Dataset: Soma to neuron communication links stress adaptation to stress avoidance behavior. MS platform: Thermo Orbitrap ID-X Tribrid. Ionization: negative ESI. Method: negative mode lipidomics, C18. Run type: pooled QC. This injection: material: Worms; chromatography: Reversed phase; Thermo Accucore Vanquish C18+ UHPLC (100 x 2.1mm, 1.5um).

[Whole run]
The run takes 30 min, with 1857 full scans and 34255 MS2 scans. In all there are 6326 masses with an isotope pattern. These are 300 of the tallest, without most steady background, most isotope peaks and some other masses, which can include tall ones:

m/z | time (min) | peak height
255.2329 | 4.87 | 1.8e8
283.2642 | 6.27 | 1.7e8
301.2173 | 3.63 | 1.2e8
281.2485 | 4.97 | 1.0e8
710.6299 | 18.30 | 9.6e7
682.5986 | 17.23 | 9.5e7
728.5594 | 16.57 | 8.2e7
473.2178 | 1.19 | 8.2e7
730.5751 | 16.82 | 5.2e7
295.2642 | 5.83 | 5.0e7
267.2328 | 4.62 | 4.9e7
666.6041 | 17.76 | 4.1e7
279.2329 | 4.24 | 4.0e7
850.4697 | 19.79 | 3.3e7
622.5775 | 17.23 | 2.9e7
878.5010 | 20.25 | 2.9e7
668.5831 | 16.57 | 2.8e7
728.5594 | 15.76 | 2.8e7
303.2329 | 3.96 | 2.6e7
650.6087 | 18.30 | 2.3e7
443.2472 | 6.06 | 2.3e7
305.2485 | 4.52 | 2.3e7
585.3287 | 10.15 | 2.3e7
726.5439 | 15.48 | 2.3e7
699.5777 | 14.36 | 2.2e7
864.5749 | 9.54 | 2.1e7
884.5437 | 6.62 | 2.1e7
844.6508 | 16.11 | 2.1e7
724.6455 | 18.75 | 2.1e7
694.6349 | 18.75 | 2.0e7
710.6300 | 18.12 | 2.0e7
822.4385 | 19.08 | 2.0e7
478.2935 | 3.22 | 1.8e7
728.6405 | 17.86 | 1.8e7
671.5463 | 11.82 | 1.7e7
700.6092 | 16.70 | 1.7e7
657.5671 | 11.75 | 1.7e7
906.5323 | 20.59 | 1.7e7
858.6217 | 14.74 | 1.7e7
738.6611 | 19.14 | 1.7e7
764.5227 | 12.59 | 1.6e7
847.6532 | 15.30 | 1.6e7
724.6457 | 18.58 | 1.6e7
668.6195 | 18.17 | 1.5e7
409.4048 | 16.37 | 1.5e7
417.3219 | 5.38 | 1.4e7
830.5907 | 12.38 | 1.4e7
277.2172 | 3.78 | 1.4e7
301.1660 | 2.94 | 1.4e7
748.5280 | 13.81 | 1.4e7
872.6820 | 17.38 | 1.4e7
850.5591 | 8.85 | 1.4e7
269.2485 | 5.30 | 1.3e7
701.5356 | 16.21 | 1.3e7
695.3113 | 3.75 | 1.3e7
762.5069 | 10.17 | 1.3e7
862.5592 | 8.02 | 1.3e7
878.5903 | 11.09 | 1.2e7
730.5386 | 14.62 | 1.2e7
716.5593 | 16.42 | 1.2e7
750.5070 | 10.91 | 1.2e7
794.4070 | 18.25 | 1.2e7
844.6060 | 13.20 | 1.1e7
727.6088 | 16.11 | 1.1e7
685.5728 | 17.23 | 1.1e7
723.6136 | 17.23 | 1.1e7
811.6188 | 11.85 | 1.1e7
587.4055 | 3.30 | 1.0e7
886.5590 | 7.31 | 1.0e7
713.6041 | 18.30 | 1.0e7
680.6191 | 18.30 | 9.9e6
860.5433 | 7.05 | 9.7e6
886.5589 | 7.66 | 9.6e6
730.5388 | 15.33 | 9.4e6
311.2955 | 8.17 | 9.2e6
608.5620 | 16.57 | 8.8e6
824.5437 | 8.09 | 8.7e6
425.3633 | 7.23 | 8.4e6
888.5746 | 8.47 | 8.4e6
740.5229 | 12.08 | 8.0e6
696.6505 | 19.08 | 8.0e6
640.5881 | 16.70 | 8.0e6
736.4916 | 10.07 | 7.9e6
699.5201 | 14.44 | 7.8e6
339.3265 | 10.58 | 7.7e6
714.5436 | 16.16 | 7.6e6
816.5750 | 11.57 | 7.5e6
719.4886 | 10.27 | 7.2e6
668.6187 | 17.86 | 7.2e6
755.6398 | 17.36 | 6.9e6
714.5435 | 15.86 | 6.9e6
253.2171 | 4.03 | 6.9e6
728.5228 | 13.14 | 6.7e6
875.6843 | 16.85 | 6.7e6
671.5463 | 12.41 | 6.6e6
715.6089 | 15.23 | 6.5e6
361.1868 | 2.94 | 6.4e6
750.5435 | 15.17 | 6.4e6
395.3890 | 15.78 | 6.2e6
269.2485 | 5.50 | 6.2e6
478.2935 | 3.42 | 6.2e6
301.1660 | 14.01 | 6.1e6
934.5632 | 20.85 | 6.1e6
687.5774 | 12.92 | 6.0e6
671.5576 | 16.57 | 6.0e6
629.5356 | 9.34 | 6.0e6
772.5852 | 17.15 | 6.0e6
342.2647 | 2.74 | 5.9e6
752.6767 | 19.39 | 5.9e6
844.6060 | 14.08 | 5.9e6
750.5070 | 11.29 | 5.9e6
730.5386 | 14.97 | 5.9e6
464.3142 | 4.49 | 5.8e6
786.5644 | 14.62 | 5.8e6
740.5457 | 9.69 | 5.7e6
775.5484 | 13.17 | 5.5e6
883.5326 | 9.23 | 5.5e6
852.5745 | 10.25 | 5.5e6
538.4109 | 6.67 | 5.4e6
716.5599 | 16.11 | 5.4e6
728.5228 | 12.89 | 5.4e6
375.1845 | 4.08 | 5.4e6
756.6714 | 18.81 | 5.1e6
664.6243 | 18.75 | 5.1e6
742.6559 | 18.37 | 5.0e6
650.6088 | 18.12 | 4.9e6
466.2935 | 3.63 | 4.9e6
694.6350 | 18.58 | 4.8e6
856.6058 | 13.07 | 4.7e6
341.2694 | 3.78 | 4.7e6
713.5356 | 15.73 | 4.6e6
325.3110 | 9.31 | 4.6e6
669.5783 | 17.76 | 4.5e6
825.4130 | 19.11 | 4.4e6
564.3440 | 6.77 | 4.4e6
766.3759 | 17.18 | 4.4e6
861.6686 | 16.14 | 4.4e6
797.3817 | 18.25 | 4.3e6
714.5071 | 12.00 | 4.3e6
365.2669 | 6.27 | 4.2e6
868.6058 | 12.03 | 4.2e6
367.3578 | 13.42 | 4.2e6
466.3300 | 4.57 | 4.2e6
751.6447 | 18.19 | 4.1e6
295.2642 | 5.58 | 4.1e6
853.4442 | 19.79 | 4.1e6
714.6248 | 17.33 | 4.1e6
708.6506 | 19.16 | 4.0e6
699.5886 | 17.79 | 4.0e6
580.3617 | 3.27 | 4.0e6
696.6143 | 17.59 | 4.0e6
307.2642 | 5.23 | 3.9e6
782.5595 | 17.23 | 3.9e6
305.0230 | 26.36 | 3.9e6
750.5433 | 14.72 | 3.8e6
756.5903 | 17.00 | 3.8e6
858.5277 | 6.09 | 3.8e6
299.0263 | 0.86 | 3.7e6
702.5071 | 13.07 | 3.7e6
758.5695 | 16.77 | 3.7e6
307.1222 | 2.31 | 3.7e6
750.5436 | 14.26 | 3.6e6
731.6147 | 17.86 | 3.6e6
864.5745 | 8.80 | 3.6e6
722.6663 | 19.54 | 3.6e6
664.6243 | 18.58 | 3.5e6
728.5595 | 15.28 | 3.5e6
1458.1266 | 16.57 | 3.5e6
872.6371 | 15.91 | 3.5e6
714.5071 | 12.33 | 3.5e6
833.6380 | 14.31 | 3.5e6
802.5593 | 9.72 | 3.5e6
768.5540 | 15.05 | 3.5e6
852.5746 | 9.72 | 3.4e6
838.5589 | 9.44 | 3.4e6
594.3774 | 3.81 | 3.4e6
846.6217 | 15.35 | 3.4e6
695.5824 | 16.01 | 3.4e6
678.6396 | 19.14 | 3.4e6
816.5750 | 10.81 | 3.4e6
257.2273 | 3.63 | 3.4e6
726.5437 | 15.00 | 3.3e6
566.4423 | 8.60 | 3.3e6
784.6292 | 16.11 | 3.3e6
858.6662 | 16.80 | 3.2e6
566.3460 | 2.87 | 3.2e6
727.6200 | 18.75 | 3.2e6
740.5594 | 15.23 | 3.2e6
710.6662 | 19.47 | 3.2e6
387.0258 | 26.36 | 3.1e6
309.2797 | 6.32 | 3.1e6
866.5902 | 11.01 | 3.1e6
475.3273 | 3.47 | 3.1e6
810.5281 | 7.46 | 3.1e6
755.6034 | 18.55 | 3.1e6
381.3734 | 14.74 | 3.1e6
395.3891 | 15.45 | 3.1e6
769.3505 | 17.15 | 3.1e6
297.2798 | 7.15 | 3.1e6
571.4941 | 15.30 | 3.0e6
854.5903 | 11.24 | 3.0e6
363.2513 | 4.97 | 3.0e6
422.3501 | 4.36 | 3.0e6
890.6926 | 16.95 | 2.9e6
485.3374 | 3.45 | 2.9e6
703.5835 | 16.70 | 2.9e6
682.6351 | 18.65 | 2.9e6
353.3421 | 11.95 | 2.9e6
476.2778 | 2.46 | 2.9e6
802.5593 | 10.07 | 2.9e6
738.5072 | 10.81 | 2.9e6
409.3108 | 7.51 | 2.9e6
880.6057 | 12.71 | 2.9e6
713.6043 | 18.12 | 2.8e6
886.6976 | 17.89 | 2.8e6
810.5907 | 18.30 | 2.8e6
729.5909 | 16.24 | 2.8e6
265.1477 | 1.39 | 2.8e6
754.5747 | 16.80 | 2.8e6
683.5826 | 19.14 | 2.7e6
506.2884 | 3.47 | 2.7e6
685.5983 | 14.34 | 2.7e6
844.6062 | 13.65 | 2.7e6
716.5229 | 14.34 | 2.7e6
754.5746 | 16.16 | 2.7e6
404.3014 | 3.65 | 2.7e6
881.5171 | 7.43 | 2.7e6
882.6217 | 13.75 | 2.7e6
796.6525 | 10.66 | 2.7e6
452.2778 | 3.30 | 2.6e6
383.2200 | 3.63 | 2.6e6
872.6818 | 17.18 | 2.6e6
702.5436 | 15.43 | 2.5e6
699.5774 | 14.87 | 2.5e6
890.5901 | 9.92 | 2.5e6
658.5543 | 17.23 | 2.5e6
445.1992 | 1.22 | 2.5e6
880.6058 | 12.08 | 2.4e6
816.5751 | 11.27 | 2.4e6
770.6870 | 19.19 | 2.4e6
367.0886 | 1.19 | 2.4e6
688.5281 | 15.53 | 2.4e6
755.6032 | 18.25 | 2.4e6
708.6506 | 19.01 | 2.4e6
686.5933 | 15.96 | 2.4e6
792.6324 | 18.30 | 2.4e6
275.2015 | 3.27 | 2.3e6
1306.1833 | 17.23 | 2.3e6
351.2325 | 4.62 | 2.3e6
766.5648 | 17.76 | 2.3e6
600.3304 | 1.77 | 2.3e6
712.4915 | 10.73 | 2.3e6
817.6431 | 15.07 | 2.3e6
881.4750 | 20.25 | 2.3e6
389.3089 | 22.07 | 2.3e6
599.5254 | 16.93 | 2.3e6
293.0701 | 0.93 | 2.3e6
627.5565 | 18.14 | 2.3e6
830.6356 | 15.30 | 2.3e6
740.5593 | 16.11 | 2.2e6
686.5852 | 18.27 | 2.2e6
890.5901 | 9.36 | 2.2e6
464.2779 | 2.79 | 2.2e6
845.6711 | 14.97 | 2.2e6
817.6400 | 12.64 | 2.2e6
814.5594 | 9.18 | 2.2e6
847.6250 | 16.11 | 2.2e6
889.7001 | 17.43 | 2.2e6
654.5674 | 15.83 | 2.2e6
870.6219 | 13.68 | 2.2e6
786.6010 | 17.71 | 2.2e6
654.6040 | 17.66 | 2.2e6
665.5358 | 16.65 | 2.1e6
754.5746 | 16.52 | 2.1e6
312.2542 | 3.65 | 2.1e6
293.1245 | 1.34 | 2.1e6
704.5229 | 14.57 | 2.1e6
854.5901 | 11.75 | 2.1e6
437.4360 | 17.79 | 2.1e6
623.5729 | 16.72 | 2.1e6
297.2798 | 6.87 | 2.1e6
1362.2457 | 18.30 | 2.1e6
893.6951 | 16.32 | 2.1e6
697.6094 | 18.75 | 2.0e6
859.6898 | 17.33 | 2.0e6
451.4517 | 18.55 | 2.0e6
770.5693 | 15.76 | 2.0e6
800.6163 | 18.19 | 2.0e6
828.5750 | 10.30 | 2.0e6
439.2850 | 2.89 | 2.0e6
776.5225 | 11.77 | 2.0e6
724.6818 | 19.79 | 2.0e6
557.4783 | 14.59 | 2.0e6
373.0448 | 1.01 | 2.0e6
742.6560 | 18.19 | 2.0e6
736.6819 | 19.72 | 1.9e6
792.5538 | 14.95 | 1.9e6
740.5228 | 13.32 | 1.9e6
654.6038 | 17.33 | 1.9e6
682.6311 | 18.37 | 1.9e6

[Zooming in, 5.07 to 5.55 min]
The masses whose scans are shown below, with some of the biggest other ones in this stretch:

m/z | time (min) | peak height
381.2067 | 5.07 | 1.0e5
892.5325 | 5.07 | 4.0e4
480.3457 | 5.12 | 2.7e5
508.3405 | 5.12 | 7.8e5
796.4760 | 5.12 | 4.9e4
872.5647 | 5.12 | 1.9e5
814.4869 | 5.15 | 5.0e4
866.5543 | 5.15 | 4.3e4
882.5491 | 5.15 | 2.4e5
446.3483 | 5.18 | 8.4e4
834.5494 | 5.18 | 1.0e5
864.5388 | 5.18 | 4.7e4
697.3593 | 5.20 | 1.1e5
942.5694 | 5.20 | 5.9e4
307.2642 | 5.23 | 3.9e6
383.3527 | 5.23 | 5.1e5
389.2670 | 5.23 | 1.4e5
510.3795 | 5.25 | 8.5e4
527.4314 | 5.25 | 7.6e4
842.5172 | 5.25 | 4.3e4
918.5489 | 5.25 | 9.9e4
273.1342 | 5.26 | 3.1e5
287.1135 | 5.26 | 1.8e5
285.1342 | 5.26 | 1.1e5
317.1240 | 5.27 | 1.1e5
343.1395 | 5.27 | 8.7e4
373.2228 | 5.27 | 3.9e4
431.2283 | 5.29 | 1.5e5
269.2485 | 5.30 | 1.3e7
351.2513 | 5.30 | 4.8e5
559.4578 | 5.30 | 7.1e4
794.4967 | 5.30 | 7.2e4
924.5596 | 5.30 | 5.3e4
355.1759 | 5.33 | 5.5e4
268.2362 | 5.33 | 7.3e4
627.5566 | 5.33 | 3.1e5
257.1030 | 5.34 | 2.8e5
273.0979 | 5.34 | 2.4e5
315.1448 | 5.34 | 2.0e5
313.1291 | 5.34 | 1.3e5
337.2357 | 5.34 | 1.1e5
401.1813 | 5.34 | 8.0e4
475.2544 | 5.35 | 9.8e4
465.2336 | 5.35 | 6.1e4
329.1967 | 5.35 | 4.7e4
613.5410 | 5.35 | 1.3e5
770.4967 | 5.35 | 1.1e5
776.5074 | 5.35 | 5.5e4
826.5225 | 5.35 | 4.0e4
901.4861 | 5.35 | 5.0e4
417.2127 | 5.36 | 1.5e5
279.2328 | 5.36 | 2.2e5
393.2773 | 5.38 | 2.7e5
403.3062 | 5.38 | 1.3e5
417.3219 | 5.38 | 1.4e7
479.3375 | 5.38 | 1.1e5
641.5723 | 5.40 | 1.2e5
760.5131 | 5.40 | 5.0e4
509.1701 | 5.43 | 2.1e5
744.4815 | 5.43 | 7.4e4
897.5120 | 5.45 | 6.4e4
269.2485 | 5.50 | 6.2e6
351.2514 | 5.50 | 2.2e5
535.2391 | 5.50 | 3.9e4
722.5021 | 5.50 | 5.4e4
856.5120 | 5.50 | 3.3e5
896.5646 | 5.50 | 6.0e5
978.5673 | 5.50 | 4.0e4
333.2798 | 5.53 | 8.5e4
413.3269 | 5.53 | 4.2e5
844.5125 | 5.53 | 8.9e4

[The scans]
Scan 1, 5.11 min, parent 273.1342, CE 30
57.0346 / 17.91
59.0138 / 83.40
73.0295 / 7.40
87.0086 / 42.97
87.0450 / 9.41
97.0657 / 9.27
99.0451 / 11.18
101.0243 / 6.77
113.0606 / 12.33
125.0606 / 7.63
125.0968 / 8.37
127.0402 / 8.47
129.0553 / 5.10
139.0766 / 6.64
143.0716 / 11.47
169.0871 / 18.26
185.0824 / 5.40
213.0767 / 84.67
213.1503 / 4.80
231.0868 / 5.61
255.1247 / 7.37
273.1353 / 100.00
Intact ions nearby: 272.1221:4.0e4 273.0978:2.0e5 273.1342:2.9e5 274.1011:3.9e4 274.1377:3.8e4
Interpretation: The ion is C13H21O6-. Estimated probability 1.00.
Peaks: 57.0346 C3H5O-; 59.0138 C2H3O2-; 73.0295 C3H5O2-; 87.0086 C3H3O3-; 87.0450 C4H7O2-; 97.0657 C6H9O-; 99.0451 C5H7O2-; 101.0243 C4H5O3-; 113.0606 C6H9O2-; 125.0606 C7H9O2-; 125.0968 C8H13O-; 127.0402 C6H7O3-; 129.0553 C6H9O3-; 139.0766 C8H11O2-; 143.0716 C7H11O3-; 169.0871 C9H13O3-; 185.0824 C9H13O4- (loss of C4H8O2); 213.0767 C10H13O5- (loss of C3H8O); 231.0868 C10H15O6- (loss of C3H6); 255.1247 C13H19O5- (loss of H2O); 273.1353 C13H21O6- (precursor)

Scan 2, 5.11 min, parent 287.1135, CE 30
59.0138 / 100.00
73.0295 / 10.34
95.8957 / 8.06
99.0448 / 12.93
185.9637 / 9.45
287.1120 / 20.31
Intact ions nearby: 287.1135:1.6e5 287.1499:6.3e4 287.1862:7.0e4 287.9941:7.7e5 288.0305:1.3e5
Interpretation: The ion is C13H19O7-. Estimated probability 0.96.
Peaks: 59.0138 C2H3O2-; 73.0295 C3H5O2-; 99.0448 C5H7O2-; 287.1120 C13H19O7- (precursor)

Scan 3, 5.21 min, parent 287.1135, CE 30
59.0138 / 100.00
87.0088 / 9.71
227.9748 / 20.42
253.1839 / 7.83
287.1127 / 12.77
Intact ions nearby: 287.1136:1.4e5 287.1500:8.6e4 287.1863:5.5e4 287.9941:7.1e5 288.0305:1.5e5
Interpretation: Tentative composition C13H19O7-. Estimated probability 0.56. The spectrum may be mixed.
Peaks: 59.0138 C2H3O2-; 87.0088 C3H3O3-; 287.1127 C13H19O7- (precursor)

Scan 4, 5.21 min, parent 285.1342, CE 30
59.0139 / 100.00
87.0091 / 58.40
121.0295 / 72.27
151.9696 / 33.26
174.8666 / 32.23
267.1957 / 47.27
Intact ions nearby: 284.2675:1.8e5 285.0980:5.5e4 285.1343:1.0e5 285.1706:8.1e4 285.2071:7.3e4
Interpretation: Tentative composition C14H21O6-. Estimated probability 0.57. The spectrum may be mixed.
Peaks: 59.0139 C2H3O2-; 87.0091 C3H3O3-; 121.0295 C7H5O2-

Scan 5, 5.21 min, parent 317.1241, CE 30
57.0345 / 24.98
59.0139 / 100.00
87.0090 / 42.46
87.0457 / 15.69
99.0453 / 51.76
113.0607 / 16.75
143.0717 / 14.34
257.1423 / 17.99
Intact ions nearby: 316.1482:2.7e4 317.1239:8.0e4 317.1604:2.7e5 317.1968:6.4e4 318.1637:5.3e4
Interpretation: Tentative composition C14H21O8-. Estimated probability 0.57. The spectrum may be mixed.
Peaks: 57.0345 C3H5O-; 59.0139 C2H3O2-; 87.0090 C3H3O3-; 87.0457 C4H7O2-; 99.0453 C5H7O2-; 113.0607 C6H9O2-; 143.0717 C7H11O3-

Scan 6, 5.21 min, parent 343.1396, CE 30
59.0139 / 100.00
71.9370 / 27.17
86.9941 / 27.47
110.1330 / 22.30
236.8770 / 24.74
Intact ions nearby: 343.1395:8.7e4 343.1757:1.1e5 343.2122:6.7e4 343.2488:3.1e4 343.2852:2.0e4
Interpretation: The ion is C16H23O8-. This scan alone may not settle the call. Much of the strong signal is not assigned to this ion. The spectrum may be mixed.

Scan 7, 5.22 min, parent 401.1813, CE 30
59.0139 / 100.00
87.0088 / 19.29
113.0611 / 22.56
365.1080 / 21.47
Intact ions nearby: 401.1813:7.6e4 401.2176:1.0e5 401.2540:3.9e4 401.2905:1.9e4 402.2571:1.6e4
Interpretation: Tentative composition C19H29O9-. Estimated probability 0.85. The spectrum may be mixed.
Peaks: 59.0139 C2H3O2-; 87.0088 C3H3O3-; 113.0611 C6H9O2-

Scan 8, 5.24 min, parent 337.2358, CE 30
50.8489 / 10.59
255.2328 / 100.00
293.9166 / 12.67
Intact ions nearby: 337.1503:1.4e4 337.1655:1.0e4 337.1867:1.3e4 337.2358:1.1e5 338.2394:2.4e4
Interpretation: Tentative composition C18H34NaO4-. This ion alone may not settle the call. Estimated probability 0.71.
Peaks: 255.2328 C16H31O2- (loss of C2H3NaO2)

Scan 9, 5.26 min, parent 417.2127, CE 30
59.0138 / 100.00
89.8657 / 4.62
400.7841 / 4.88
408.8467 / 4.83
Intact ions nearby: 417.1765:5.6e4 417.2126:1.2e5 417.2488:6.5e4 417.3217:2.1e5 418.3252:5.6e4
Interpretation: The ion is C20H33O9-. This scan alone may not settle the call. Estimated probability 0.95. The spectrum may be mixed.
Peaks: 59.0138 C2H3O2-

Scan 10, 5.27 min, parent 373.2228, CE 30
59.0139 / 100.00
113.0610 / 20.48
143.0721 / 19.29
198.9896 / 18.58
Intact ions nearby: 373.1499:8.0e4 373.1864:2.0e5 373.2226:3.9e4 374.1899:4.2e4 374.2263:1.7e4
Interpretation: The ion is C19H33O7-. Estimated probability 0.91.
Peaks: 59.0139 C2H3O2-; 113.0610 C6H9O2-; 143.0721 C7H11O3-

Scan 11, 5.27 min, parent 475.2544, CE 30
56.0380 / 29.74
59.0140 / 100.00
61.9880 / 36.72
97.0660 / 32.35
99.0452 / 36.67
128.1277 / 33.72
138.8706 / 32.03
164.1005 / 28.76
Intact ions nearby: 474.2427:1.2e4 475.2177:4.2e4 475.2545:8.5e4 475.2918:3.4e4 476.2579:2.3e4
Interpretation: The ion is C23H39O10-. This scan alone may not settle the call. Estimated probability 0.94. The spectrum may be mixed.
Peaks: 59.0140 C2H3O2-; 97.0660 C6H9O-; 99.0452 C5H7O2-

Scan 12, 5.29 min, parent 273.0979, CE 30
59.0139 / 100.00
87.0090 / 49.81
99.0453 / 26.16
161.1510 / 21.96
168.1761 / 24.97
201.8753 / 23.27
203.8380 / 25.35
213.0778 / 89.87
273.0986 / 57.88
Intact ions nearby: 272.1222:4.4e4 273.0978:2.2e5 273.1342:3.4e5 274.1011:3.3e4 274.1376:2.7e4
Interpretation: The ion is C12H17O7-. The spectrum may be mixed.

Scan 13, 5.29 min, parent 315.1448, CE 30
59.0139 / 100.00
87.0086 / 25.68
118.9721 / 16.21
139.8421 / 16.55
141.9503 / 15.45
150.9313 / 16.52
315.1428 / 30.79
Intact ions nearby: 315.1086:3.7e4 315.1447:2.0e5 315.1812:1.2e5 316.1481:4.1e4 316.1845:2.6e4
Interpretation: The ion is C15H23O7-. This scan alone may not settle the call. Estimated probability 0.93.
Peaks: 59.0139 C2H3O2-; 87.0086 C3H3O3-; 315.1428 C15H23O7- (precursor)

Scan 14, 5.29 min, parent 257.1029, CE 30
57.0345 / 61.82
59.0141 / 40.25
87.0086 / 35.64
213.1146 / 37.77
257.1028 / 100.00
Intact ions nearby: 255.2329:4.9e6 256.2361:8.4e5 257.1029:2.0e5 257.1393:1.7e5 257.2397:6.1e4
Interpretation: Ion C12H17O6-, likely [M-H]- of C12H18O6; structure open. Estimated probability 0.75. The spectrum may be mixed.
Ranked candidates for C12H18O6 [M-H]-: 9-hydroxy-2,9-dimethyl-3,10-dioxooxecane-2-carboxylic acid, CC1(O)CCCCCC(=O)C(C)(C(=O)O)OC1=O, p=15%; 2,6-diacetyl-3-methylheptanedioic acid, CC(=O)C(CCC(C)C(C(C)=O)C(=O)O)C(=O)O, p=3%; none of these, p=82%
Peaks: 57.0345 C3H5O-; 59.0141 C2H3O2-; 87.0086 C3H3O3-; 257.1028 C12H17O6- (precursor)

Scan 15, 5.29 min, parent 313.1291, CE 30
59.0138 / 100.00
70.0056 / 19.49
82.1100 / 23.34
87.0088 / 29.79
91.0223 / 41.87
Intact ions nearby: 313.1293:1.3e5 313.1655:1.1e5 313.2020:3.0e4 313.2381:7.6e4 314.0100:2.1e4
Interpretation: Tentative composition C15H21O7-. This scan alone may not settle the call. Estimated probability 0.82. The spectrum may be mixed.
Peaks: 59.0138 C2H3O2-; 87.0088 C3H3O3-

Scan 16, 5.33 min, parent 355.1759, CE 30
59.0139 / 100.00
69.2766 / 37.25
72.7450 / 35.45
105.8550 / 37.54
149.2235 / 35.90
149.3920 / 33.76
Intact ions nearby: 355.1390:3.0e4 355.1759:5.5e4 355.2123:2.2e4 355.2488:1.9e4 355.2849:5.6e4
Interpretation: Tentative composition C18H27O7-. This scan alone may not settle the call. The spectrum may be mixed.

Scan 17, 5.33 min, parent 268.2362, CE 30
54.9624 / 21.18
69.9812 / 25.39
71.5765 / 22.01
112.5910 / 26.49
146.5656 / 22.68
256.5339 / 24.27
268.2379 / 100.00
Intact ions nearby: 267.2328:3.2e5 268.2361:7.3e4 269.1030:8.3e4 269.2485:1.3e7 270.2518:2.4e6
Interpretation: Tentative composition C17H31O2-. What was isolated is the M+1 isotope of that ion.

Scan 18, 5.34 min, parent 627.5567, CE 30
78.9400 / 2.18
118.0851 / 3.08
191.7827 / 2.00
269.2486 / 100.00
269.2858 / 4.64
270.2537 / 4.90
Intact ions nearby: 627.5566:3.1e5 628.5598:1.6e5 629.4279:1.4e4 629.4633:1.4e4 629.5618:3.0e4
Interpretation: Tentative composition C38H75O6-. Estimated probability 0.84.
Peaks: 269.2486 C17H33O2-; 269.2858 C18H37O-

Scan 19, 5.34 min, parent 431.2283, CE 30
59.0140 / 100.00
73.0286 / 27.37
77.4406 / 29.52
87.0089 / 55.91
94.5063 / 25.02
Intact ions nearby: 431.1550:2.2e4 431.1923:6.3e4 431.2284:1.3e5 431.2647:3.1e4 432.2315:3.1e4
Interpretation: Tentative composition C21H35O9-. Estimated probability 0.62.
Peaks: 59.0140 C2H3O2-; 73.0286 C3H5O2-; 87.0089 C3H3O3-

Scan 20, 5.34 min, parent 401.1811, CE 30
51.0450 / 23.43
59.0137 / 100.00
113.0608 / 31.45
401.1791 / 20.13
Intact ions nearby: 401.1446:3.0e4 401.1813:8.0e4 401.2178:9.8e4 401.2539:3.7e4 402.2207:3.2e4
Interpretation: Tentative composition C19H29O9-. Estimated probability 0.88. The spectrum may be mixed.
Peaks: 59.0137 C2H3O2-; 113.0608 C6H9O2-; 401.1791 C19H29O9- (precursor)

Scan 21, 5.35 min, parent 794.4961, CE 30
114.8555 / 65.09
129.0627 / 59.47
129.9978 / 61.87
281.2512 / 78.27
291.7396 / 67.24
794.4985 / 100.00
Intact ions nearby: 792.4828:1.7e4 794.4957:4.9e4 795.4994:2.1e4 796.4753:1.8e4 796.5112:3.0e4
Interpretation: Tentative composition C41H74NNaO10P-. This ion alone may not settle the call.

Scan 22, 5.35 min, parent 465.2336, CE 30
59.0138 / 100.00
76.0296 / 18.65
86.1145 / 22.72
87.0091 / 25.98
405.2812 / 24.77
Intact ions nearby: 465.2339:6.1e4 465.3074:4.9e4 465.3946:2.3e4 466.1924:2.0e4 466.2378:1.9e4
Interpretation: Tentative composition C21H37O11-. Estimated probability 0.58. The spectrum may be mixed.
Peaks: 59.0138 C2H3O2-; 87.0091 C3H3O3-

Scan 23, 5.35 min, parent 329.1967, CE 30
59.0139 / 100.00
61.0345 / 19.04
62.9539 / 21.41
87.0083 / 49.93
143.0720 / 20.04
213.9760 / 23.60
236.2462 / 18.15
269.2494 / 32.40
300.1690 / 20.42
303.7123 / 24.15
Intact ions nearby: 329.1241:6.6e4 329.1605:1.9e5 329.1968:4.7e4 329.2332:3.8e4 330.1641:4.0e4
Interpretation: Tentative composition C17H29O6-. Estimated probability 0.67. The spectrum may be mixed.
Peaks: 59.0139 C2H3O2-; 87.0083 C3H3O3-; 143.0720 C7H11O3-

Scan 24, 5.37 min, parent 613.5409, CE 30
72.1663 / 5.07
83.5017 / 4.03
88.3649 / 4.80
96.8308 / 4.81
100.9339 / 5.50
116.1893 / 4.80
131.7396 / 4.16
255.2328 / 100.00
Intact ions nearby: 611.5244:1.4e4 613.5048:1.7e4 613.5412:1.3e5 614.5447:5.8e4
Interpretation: Tentative composition C37H73O6-. Estimated probability 0.66.
Peaks: 255.2328 C16H31O2-

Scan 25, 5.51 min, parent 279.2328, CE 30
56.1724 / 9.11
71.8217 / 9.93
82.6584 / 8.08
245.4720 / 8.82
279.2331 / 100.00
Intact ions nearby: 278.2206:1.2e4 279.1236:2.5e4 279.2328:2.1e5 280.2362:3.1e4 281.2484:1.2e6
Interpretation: Tentative composition C18H31O2-. This scan alone may not settle the call.

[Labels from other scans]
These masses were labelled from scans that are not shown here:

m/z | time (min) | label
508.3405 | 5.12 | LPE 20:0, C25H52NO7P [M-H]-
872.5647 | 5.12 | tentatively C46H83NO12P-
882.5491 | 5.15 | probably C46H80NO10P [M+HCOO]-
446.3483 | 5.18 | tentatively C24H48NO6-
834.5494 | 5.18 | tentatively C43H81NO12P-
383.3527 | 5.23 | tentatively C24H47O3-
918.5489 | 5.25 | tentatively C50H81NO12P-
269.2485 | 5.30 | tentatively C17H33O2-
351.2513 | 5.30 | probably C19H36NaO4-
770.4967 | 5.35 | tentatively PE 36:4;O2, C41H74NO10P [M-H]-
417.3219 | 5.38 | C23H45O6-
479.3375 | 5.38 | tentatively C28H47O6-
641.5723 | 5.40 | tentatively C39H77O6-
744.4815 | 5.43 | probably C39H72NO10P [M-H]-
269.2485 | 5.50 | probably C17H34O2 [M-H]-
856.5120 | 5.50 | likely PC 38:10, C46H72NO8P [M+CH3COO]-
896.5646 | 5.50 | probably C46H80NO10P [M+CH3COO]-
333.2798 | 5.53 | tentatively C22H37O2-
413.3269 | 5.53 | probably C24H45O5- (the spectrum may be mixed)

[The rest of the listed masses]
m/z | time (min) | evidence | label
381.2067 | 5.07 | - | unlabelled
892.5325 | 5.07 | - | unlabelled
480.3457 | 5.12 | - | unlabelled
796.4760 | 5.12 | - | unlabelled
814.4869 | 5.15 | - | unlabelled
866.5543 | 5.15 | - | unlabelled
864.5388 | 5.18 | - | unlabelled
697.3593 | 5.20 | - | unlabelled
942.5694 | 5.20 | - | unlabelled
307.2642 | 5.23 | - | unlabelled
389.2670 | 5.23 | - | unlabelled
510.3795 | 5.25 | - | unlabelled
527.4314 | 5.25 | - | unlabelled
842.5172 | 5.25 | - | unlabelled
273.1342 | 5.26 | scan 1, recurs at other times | C13H21O6- (perhaps background, or a peak's tail)
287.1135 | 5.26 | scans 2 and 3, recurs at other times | C13H19O7- (perhaps background, or a peak's tail)
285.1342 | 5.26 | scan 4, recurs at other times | tentatively C14H21O6- (the spectrum may be mixed) (perhaps background, or a peak's tail)
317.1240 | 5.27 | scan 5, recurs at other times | tentatively C14H21O8- (the spectrum may be mixed) (perhaps background, or a peak's tail)
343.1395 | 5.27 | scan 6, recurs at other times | probably C16H23O8- (the spectrum may be mixed) (perhaps background, or a peak's tail)
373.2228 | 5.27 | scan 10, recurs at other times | C19H33O7- (perhaps background, or a peak's tail)
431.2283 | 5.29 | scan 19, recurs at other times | tentatively C21H35O9- (perhaps background, or a peak's tail)
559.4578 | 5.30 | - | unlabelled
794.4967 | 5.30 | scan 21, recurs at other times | tentatively C41H74NNaO10P- (perhaps background, or a peak's tail)
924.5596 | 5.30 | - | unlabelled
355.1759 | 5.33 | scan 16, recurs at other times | tentatively C18H27O7- (the spectrum may be mixed) (perhaps background, or a peak's tail)
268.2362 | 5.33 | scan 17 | perhaps an isotope peak of C17H31O2-
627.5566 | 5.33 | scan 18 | tentatively C38H75O6-
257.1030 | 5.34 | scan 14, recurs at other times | probably C12H18O6 [M-H]- (the spectrum may be mixed) (perhaps background, or a peak's tail)
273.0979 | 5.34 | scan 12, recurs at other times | probably C12H17O7- (the spectrum may be mixed) (perhaps background, or a peak's tail)
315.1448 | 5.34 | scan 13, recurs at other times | probably C15H23O7- (perhaps background, or a peak's tail)
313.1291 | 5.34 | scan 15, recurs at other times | tentatively C15H21O7- (the spectrum may be mixed) (perhaps background, or a peak's tail)
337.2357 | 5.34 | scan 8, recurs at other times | tentatively C18H34NaO4- (perhaps background, or a peak's tail)
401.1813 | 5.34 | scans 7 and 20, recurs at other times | tentatively C19H29O9- (the spectrum may be mixed) (perhaps background, or a peak's tail)
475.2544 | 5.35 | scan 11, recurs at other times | probably C23H39O10- (the spectrum may be mixed) (perhaps background, or a peak's tail)
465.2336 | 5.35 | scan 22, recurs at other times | tentatively C21H37O11- (the spectrum may be mixed) (perhaps background, or a peak's tail)
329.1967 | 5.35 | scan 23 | tentatively C17H29O6- (the spectrum may be mixed)
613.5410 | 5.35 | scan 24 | tentatively C37H73O6-
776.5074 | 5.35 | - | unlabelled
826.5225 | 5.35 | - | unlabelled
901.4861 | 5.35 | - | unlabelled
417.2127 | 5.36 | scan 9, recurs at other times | probably C20H33O9- (the spectrum may be mixed) (perhaps background, or a peak's tail)
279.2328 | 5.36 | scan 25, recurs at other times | tentatively C18H31O2- (perhaps background, or a peak's tail)
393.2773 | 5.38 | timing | probably [M+Cl]- of the molecule that gives 417.3219 (C21H42O4)
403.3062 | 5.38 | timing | probably [M+HCOO]- of the molecule that gives 417.3219 (C21H42O4)
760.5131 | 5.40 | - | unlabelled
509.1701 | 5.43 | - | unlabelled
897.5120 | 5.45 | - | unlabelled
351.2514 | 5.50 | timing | probably [M-H+CH3COONa]- of the molecule that gives 269.2485 (C17H34O2)
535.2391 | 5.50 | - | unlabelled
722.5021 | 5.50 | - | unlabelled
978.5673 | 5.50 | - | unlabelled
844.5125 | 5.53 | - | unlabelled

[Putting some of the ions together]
- At 5.38 min, 3 masses probably come from one molecule, C21H42O4: 417.3219 [M+CH3COO]-, 403.3062 [M+HCOO]- and 393.2773 [M+Cl]-.
- At 5.50 min, 2 masses probably come from one molecule, C17H34O2: 269.2485 [M-H]- and 351.2514 [M-H+CH3COONa]-.